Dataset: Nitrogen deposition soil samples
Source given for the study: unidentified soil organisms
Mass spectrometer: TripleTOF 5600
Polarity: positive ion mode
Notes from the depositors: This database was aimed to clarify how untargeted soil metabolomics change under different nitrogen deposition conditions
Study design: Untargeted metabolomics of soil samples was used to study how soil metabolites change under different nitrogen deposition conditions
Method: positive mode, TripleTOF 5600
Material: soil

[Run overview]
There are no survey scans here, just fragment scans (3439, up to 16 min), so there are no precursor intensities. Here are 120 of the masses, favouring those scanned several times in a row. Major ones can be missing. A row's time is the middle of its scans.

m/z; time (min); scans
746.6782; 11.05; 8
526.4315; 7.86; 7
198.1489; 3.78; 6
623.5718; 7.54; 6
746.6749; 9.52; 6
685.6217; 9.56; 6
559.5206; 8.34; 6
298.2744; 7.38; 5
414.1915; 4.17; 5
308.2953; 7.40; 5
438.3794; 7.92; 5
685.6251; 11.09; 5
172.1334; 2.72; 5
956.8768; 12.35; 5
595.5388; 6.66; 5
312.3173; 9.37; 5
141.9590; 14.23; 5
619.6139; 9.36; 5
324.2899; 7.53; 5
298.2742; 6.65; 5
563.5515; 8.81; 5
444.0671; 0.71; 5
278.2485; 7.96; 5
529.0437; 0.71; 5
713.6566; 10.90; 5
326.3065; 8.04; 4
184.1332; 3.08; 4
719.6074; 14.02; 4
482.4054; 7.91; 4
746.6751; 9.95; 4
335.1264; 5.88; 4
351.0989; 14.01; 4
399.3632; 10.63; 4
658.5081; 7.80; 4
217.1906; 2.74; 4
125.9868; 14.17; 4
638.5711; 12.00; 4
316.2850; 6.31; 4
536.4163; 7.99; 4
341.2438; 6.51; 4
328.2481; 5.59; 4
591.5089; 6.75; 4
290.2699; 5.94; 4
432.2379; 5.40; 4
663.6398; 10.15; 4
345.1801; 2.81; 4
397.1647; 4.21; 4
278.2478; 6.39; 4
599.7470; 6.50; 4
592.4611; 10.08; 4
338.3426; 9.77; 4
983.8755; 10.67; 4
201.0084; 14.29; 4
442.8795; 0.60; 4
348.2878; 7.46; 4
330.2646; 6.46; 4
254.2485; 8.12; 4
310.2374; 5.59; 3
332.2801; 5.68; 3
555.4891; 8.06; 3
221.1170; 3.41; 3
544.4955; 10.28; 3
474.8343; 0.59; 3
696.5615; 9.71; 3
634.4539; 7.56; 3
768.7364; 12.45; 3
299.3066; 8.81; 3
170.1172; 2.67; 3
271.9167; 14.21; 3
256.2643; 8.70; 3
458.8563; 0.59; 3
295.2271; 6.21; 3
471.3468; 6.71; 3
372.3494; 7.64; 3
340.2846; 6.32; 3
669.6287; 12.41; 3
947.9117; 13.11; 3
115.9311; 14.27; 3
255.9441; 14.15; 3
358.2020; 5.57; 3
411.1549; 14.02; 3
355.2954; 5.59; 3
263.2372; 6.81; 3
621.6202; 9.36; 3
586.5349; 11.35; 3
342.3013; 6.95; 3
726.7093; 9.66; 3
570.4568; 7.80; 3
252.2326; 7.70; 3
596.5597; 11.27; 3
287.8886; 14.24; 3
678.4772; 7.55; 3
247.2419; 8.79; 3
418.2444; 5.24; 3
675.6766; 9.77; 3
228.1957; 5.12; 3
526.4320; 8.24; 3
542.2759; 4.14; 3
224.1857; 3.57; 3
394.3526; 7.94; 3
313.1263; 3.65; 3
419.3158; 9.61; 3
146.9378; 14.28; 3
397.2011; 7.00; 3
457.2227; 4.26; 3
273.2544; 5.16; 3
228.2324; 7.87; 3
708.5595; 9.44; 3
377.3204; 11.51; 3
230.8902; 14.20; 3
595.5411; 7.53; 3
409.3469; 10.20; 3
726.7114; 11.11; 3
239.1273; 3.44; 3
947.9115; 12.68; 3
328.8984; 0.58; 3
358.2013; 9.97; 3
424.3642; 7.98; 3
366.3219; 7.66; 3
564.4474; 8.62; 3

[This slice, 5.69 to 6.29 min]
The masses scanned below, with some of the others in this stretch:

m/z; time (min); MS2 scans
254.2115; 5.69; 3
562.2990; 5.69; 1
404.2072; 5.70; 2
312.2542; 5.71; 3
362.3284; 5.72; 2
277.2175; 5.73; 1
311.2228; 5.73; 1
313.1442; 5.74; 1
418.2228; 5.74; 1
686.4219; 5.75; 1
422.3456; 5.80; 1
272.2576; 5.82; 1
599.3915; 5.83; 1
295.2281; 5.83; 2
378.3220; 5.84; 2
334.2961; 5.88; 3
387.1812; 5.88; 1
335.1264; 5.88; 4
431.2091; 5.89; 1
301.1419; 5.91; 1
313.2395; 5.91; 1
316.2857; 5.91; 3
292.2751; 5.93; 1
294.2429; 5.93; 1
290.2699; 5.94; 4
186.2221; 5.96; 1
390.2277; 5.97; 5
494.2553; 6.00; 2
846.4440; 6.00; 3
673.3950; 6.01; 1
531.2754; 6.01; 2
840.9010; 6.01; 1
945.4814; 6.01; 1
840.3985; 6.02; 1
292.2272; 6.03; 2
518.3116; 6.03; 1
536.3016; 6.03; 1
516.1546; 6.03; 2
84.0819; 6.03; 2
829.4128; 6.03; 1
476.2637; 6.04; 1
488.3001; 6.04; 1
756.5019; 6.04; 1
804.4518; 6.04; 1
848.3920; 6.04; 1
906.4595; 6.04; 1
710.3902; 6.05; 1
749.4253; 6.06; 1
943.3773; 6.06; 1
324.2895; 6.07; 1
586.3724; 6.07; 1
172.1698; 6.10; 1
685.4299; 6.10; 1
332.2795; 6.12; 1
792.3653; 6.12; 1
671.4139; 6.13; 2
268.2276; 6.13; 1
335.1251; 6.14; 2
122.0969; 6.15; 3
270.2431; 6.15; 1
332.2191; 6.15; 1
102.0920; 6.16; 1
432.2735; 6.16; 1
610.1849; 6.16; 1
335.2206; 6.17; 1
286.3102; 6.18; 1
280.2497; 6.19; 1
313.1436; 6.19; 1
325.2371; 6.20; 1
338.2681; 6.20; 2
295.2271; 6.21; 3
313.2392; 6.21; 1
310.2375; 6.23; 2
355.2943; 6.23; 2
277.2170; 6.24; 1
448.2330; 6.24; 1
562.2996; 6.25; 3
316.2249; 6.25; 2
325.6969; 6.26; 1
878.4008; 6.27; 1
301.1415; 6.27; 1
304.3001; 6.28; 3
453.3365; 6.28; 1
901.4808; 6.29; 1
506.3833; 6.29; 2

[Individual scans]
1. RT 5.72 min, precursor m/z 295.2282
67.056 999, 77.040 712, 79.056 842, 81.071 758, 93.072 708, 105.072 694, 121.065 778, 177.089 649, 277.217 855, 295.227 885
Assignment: The ion is C18H31O3+. Some main peaks are unassigned, so the spectrum may be mixed.

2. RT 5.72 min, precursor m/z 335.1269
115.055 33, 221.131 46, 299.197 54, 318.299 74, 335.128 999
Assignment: The ion is C19H20NaO4+. This ion alone may not settle the call.

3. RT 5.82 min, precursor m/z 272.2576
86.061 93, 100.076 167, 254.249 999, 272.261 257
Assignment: The ion is C16H34NO2+. Possibly formed in the source. Confidence 1.00.
Peak formulas, by exact mass: m/z 86.061 C4H8NO+; m/z 100.076 C5H10NO+; m/z 254.249 C16H32NO+ loss of H2O; m/z 272.261 C16H34NO2+ (precursor)

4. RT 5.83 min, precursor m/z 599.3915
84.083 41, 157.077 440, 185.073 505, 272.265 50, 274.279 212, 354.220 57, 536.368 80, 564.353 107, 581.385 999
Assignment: Neutral losses: H2O to 581.385, H2O + NH3 to 564.353.

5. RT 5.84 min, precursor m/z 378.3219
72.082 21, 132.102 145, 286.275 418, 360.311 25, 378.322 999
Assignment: The ion is C20H44NO5+. Confidence 0.97.
Possible structures for C20H44NO5 [M]+ (probability): CCCCCCCCCCCC[N+](CCO)(CC(O)CO)CC(O)CO (in silico) (20%); none of these (80%)
Peak formulas, by exact mass: m/z 72.082 C4H10N+; m/z 132.102 C6H14NO2+; m/z 286.275 C17H36NO2+ loss of C3H8O3; m/z 360.311 C20H42NO4+ loss of H2O; m/z 378.322 C20H44NO5+ (precursor)

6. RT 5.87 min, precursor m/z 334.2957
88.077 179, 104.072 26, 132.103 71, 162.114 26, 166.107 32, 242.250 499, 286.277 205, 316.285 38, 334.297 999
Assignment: Ion C18H40NO4+, likely [M+H]+ of C18H39NO4; structure open. Confidence 0.94.
Possible structures for C18H39NO4 [M+H]+ (probability): CCCCCCCCCCCC[N+]([O-])(CCO)CCOCCO (in silico) (12%); 3-[2,3-dihydroxypropyl(dodecyl)amino]propane-1,2-diol, CCCCCCCCCCCCN(CC(O)CO)CC(O)CO (11%); none of these (77%)
Peak formulas, by exact mass: m/z 88.077 C4H10NO+; m/z 104.072 C4H10NO2+; m/z 132.103 C6H14NO2+; m/z 162.114 C7H16NO3+; m/z 166.107 C6H16NO4+; m/z 242.250 C15H32NO+ loss of C3H8O3; m/z 286.277 C17H36NO2+ loss of CH4O2; m/z 316.285 C18H38NO3+ loss of H2O; m/z 334.297 C18H40NO4+ (precursor)

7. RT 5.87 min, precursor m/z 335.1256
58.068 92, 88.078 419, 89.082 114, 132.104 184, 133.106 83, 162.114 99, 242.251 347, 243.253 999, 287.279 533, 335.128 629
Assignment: The ion is C19H20NaO4+. This ion alone may not settle the call.

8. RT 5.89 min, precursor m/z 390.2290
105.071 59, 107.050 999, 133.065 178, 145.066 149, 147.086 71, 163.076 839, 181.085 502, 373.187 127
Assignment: Ion C22H32NO5+, likely [M+NH4]+ of C22H28O5; structure open. Confidence 0.89.
Possible structures for C22H28O5 [M+NH4]+ (probability): CC(C)OCC(O)COc1ccc(Cc2ccc(OCC3CO3)cc2)cc1 (in silico) (16%); none of these (84%)
Peak formulas, by exact mass: m/z 105.071 C8H9+; m/z 107.050 C7H7O+; m/z 133.065 C9H9O+; m/z 145.066 C10H9O+; m/z 163.076 C10H11O2+; m/z 181.085 C10H13O3+

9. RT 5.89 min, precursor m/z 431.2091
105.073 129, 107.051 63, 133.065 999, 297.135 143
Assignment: Ion C24H31O7+, likely [M+H]+ of C24H30O7; structure open. Confidence 0.89.
Peak formulas, by exact mass: m/z 107.051 C7H7O+; m/z 133.065 C9H9O+; m/z 297.135 C15H21O6+

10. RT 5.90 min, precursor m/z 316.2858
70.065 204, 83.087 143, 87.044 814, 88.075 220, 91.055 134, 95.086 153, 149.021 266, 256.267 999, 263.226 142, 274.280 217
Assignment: By mass alone: 91.055 C7H7+, 88.075 C4H10NO+, 87.044 C4H7O2+, 83.087 C6H11+, 70.065 C4H8N+. Commonly read as 70.065 (proline immonium), though other structures fit.

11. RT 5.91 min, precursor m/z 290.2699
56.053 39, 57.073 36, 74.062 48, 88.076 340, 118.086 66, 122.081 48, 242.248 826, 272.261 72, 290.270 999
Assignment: Ion formula probably C16H36NO3+. Confidence 0.50.
Possible structures for C16H36NO3 [M]+ (probability): dodecyl-hydroxy-bis(2-hydroxyethyl)azanium, CCCCCCCCCCCC[N+](O)(CCO)CCO (43%); none of these (57%)
Peak formulas, by exact mass: m/z 74.062 C3H8NO+; m/z 88.076 C4H10NO+; m/z 118.086 C5H12NO2+; m/z 122.081 C4H12NO3+; m/z 242.248 C15H32NO+ loss of CH4O2; m/z 272.261 C16H34NO2+ loss of H2O; m/z 290.270 C16H36NO3+ (precursor)

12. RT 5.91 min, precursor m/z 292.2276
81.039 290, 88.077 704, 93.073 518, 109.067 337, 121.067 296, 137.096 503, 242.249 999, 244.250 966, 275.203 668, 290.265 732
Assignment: Ion formula probably C18H30NO2+.

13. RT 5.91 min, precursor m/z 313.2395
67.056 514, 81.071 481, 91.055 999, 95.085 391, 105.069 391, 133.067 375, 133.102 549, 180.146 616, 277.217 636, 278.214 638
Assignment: Ion formula probably C18H33O4+.

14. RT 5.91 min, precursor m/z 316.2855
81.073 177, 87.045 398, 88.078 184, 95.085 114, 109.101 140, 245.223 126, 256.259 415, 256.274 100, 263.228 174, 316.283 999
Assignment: The ion is C18H38NO3+. This scan alone may not settle the call.

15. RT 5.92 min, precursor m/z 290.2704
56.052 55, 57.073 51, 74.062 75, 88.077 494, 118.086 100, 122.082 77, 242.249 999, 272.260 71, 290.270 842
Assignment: Ion C16H36NO3+, likely [M+H]+ of C16H35NO3; structure open. Confidence 0.89.
Possible structures for C16H35NO3 [M+H]+ (probability): N,N-bis(2-hydroxyethyl)dodecan-1-amine oxide, CCCCCCCCCCCC[N+]([O-])(CCO)CCO (49%); none of these (51%)
Peak formulas, by exact mass: m/z 74.062 C3H8NO+; m/z 88.077 C4H10NO+; m/z 118.086 C5H12NO2+; m/z 122.082 C4H12NO3+; m/z 242.249 C15H32NO+ loss of CH4O2; m/z 272.260 C16H34NO2+ loss of H2O; m/z 290.270 C16H36NO3+ (precursor)

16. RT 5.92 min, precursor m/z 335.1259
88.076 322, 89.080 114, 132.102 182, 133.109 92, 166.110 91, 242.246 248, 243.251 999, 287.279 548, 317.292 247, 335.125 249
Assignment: The ion is C19H20NaO4+. This ion alone may not settle the call.

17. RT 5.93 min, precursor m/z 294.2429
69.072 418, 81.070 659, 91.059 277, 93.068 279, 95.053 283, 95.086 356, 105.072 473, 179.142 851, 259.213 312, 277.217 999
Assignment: The ion is C18H32NO2+. This scan alone may not settle the call.

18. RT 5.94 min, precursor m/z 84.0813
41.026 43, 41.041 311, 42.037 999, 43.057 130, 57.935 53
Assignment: Ion formula probably C5H10N+. This ion alone may not settle the call. Some main peaks are unassigned, so the spectrum may be mixed.

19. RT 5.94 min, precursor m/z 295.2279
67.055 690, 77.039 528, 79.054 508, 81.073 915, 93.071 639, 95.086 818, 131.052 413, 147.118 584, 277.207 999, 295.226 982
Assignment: The ion is C18H31O3+. Confidence 1.00.
Peak formulas, by exact mass: m/z 67.055 C5H7+; m/z 77.039 C6H5+; m/z 79.054 C6H7+; m/z 93.071 C7H9+; m/z 95.086 C7H11+; m/z 147.118 C11H15+; m/z 295.226 C18H31O3+ (precursor)

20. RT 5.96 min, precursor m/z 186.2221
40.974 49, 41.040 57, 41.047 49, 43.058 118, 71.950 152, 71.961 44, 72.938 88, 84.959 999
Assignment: Ion formula probably C12H28N+. Some main peaks are unassigned, so the spectrum may be mixed.

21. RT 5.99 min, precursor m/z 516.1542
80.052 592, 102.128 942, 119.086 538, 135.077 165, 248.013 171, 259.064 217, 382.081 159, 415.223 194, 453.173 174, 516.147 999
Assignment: By mass alone: 119.086 C9H11+, 102.128 C6H16N+.

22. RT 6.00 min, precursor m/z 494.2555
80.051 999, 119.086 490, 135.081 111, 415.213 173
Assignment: By mass alone: 119.086 C9H11+, 80.051 C5H6N+. Formula candidates: C29H36NO6+, score 0.44.

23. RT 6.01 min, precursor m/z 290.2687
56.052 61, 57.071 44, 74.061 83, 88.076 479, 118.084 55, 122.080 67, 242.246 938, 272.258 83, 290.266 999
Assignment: Formula candidates: C16H36NO3+, score 0.86. Under C16H36NO3+: fragments: 272.258 C16H34NO2+, 242.246 C15H32NO+, 88.076 C4H10NO+, 74.061 C3H8NO+, 57.071 C4H9+.

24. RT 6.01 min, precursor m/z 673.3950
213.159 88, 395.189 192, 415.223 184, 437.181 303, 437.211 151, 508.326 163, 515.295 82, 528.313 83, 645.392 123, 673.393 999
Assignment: Ion formula probably C34H53N6O8+. This scan alone may not settle the call. Confidence 0.70.
Peak formulas, by exact mass: m/z 437.181 C18H25N6O7+; m/z 437.211 C25H29N2O5+; m/z 673.393 C34H53N6O8+ (precursor)

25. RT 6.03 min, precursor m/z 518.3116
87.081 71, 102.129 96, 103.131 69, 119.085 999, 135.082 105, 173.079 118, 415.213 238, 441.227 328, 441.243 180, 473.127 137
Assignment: By mass alone: 102.129 C6H16N+.

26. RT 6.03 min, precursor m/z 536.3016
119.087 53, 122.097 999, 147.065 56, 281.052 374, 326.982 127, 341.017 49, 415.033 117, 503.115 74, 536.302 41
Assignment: Ion formula probably C30H43NNaO6+. This ion alone may not settle the call. Confidence 0.71.
Peak formulas, by exact mass: m/z 119.087 C9H11+; m/z 122.097 C8H12N+; m/z 147.065 C6H11O4+; m/z 536.302 C30H43NNaO6+ (precursor)

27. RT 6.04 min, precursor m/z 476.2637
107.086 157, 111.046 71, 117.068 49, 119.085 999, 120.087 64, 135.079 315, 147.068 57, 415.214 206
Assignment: By mass alone: 111.046 C6H7O2+, 107.086 C8H11+.

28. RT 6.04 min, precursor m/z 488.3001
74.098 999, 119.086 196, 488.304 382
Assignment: By mass alone: 74.098 C4H12N+. Formula candidates: C21H47NO9P+, score 0.20.

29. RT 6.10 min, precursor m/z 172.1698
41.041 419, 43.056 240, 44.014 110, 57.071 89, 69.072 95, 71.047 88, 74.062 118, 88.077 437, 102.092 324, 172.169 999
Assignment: Ion C10H22NO+, likely [M+H]+ of C10H21NO; structure open. Confidence 0.98.
Possible structures for C10H21NO [M+H]+ (probability): Decanamide, CCCCCCCCCC(N)=O (49%); none of these (51%)
Peak formulas, by exact mass: m/z 44.014 CH2NO+; m/z 57.071 C4H9+; m/z 74.062 C3H8NO+ loss of C7H14; m/z 88.077 C4H10NO+ loss of C6H12; m/z 102.092 C5H12NO+ loss of C5H10; m/z 172.169 C10H22NO+ (precursor)

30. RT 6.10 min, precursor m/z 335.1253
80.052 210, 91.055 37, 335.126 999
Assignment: The ion is C19H20NaO4+. This ion alone may not settle the call.

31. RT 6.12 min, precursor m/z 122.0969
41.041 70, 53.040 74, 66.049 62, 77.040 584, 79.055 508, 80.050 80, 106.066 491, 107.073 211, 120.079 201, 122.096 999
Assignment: Ion C8H12N+, likely [M+H]+ of C8H11N; structure open. Confidence 0.99.
Possible structures for C8H11N [M+H]+ (probability): 2,4,6-Trimethylpyridine, Cc1cc(C)nc(C)c1 (28%); 2,3,6-trimethylpyridine, Cc1ccc(C)c(C)n1 (6%); 2,3,5-Trimethylpyridine, Cc1cnc(C)c(C)c1 (4%); none of these (62%)
Peak formulas, by exact mass: m/z 53.040 C4H5+ loss of C4H7N; m/z 77.040 C6H5+ loss of C2H7N; m/z 79.055 C6H7+ loss of C2H5N; m/z 80.050 C5H6N+ loss of C3H6; m/z 106.066 C7H8N+ loss of CH4; m/z 122.096 C8H12N+ (precursor)

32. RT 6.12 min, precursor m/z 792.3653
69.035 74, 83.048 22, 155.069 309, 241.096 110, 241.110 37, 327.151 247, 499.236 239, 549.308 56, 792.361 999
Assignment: Ion formula probably C36H58NO18+. This scan alone may not settle the call. Confidence 0.80.
Peak formulas, by exact mass: m/z 69.035 C4H5O+; m/z 83.048 C5H7O+; m/z 155.069 C8H11O3+; m/z 499.236 C21H39O13+; m/z 792.361 C36H58NO18+ (precursor)

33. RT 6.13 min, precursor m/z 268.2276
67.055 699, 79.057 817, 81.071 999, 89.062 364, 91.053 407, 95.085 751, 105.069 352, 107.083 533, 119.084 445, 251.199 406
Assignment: The ion is C16H30NO2+. Confidence 1.00.
Peak formulas, by exact mass: m/z 67.055 C5H7+; m/z 81.071 C6H9+; m/z 91.053 C7H7+; m/z 95.085 C7H11+; m/z 105.069 C8H9+; m/z 251.199 C16H27O2+ loss of NH3

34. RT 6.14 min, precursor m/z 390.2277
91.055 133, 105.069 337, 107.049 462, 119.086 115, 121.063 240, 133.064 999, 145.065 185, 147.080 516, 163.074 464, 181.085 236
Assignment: The ion is C22H32NO5+. Confidence 0.99.
Peak formulas, by exact mass: m/z 91.055 C7H7+; m/z 105.069 C8H9+; m/z 107.049 C7H7O+; m/z 119.086 C9H11+; m/z 133.064 C9H9O+; m/z 145.065 C10H9O+; m/z 147.080 C10H11O+; m/z 163.074 C10H11O2+; m/z 181.085 C10H13O3+

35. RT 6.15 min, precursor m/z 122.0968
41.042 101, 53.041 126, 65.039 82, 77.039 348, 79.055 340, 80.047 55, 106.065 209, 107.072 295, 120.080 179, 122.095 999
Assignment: Ion C8H12N+, likely [M+H]+ of C8H11N; structure open. Confidence 0.99. Class: Pyridines and derivatives.
Possible structures for C8H11N [M+H]+ (probability): 2,4,6-Trimethylpyridine, Cc1cc(C)nc(C)c1 (28%); 2,3,6-trimethylpyridine, Cc1ccc(C)c(C)n1 (6%); 2,3,5-Trimethylpyridine, Cc1cnc(C)c(C)c1 (4%); none of these (62%)
Peak formulas, by exact mass: m/z 65.039 C5H5+ loss of C3H7N; m/z 77.039 C6H5+ loss of C2H7N; m/z 79.055 C6H7+ loss of C2H5N; m/z 106.065 C7H8N+ loss of CH4; m/z 122.095 C8H12N+ (precursor)

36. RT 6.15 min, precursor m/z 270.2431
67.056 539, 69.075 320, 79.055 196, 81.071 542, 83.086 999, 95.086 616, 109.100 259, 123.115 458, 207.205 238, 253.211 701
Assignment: The ion is C16H32NO2+. Confidence 0.96.
Peak formulas, by exact mass: m/z 67.056 C5H7+; m/z 79.055 C6H7+; m/z 81.071 C6H9+; m/z 83.086 C6H11+; m/z 95.086 C7H11+

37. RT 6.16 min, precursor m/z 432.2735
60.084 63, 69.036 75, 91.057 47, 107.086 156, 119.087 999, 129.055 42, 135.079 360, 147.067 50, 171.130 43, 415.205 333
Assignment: Ion formula probably C25H38NO5+. This ion alone may not settle the call. Confidence 0.50.
Peak formulas, by exact mass: m/z 107.086 C8H11+; m/z 119.087 C9H11+; m/z 129.055 C6H9O3+; m/z 135.079 C9H11O+

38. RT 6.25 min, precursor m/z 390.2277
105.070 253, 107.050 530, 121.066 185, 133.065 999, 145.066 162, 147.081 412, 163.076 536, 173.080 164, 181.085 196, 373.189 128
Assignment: The ion is C22H32NO5+. Confidence 0.99.
Peak formulas, by exact mass: m/z 105.070 C8H9+; m/z 107.050 C7H7O+; m/z 121.066 C8H9O+; m/z 133.065 C9H9O+; m/z 145.066 C10H9O+; m/z 147.081 C10H11O+; m/z 163.076 C10H11O2+; m/z 173.080 C8H13O4+; m/z 181.085 C10H13O3+

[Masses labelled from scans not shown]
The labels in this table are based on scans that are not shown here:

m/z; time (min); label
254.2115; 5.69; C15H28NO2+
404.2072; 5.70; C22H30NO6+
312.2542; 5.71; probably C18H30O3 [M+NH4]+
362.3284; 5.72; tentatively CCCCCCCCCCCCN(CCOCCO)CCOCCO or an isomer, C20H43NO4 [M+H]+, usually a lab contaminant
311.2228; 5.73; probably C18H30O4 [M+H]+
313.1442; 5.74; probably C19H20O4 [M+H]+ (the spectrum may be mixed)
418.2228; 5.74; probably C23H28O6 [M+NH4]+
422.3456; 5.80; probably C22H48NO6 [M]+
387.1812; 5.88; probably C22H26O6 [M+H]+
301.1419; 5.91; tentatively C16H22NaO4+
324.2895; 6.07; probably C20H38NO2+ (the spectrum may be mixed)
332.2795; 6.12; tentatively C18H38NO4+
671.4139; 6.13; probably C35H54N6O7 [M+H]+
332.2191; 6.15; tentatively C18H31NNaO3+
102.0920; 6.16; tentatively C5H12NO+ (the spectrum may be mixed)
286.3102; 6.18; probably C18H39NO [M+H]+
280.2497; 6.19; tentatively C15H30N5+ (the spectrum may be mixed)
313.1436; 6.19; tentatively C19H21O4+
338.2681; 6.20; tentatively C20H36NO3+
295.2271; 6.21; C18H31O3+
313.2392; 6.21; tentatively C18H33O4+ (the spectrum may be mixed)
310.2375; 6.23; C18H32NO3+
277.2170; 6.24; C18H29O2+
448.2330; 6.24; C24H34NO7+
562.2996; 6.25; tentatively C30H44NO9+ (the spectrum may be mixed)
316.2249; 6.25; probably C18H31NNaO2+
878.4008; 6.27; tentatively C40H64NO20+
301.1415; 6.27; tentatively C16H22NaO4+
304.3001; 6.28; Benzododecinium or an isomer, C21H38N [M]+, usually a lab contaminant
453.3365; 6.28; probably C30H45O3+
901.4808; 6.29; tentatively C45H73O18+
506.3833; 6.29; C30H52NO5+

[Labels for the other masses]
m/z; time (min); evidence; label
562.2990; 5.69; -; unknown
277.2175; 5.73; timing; probably [M+H-H2O]+ of the molecule that gives 312.2542 (C18H30O3)
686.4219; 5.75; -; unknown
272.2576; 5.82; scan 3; C16H34NO2+
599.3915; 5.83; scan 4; unknown
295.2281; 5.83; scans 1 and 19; probably C18H31O3+ (the spectrum may be mixed)
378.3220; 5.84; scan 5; C20H44NO5+
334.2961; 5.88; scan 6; probably C18H39NO4 [M+H]+
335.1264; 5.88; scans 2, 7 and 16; probably C19H20NaO4+
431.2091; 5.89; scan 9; probably C24H30O7 [M+H]+
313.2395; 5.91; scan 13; tentatively C18H33O4+
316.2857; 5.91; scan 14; probably C18H38NO3+
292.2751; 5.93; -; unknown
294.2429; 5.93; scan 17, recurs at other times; probably C18H32NO2+ (perhaps background, or a peak's tail)
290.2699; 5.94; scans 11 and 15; probably C16H35NO3 [M+H]+
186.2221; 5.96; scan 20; tentatively C12H28N+ (the spectrum may be mixed)
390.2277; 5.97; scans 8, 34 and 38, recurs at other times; probably C22H28O5 [M+NH4]+ (perhaps background, or a peak's tail)
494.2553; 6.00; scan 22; unknown
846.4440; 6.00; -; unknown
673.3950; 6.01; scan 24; tentatively C34H53N6O8+
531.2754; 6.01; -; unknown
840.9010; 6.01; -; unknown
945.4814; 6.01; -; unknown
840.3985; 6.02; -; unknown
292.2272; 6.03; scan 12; tentatively C18H30NO2+
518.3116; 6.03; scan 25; unknown
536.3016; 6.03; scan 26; tentatively C30H43NNaO6+
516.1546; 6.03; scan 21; unknown
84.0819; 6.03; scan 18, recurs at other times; tentatively C5H10N+ (the spectrum may be mixed) (perhaps background, or a peak's tail)
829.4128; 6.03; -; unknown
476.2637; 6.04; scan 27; unknown
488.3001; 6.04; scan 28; unknown
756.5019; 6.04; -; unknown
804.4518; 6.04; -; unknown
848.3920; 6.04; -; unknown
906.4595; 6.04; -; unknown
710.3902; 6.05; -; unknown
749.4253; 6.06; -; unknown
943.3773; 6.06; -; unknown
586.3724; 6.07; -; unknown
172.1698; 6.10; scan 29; probably C10H21NO [M+H]+
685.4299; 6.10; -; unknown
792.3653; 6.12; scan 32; tentatively C36H58NO18+
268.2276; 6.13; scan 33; C16H30NO2+
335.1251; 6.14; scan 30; probably C19H20NaO4+
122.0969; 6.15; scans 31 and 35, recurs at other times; probably C8H11N [M+H]+ (perhaps background, or a peak's tail)
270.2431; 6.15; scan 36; C16H32NO2+
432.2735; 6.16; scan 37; tentatively C25H38NO5+
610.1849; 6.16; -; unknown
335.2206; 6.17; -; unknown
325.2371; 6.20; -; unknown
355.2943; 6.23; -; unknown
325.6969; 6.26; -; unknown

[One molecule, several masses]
- At 5.71 min, 2 masses probably come from one molecule, C18H30O3: 312.2542 [M+NH4]+ and 277.2175 [M+H-H2O]+.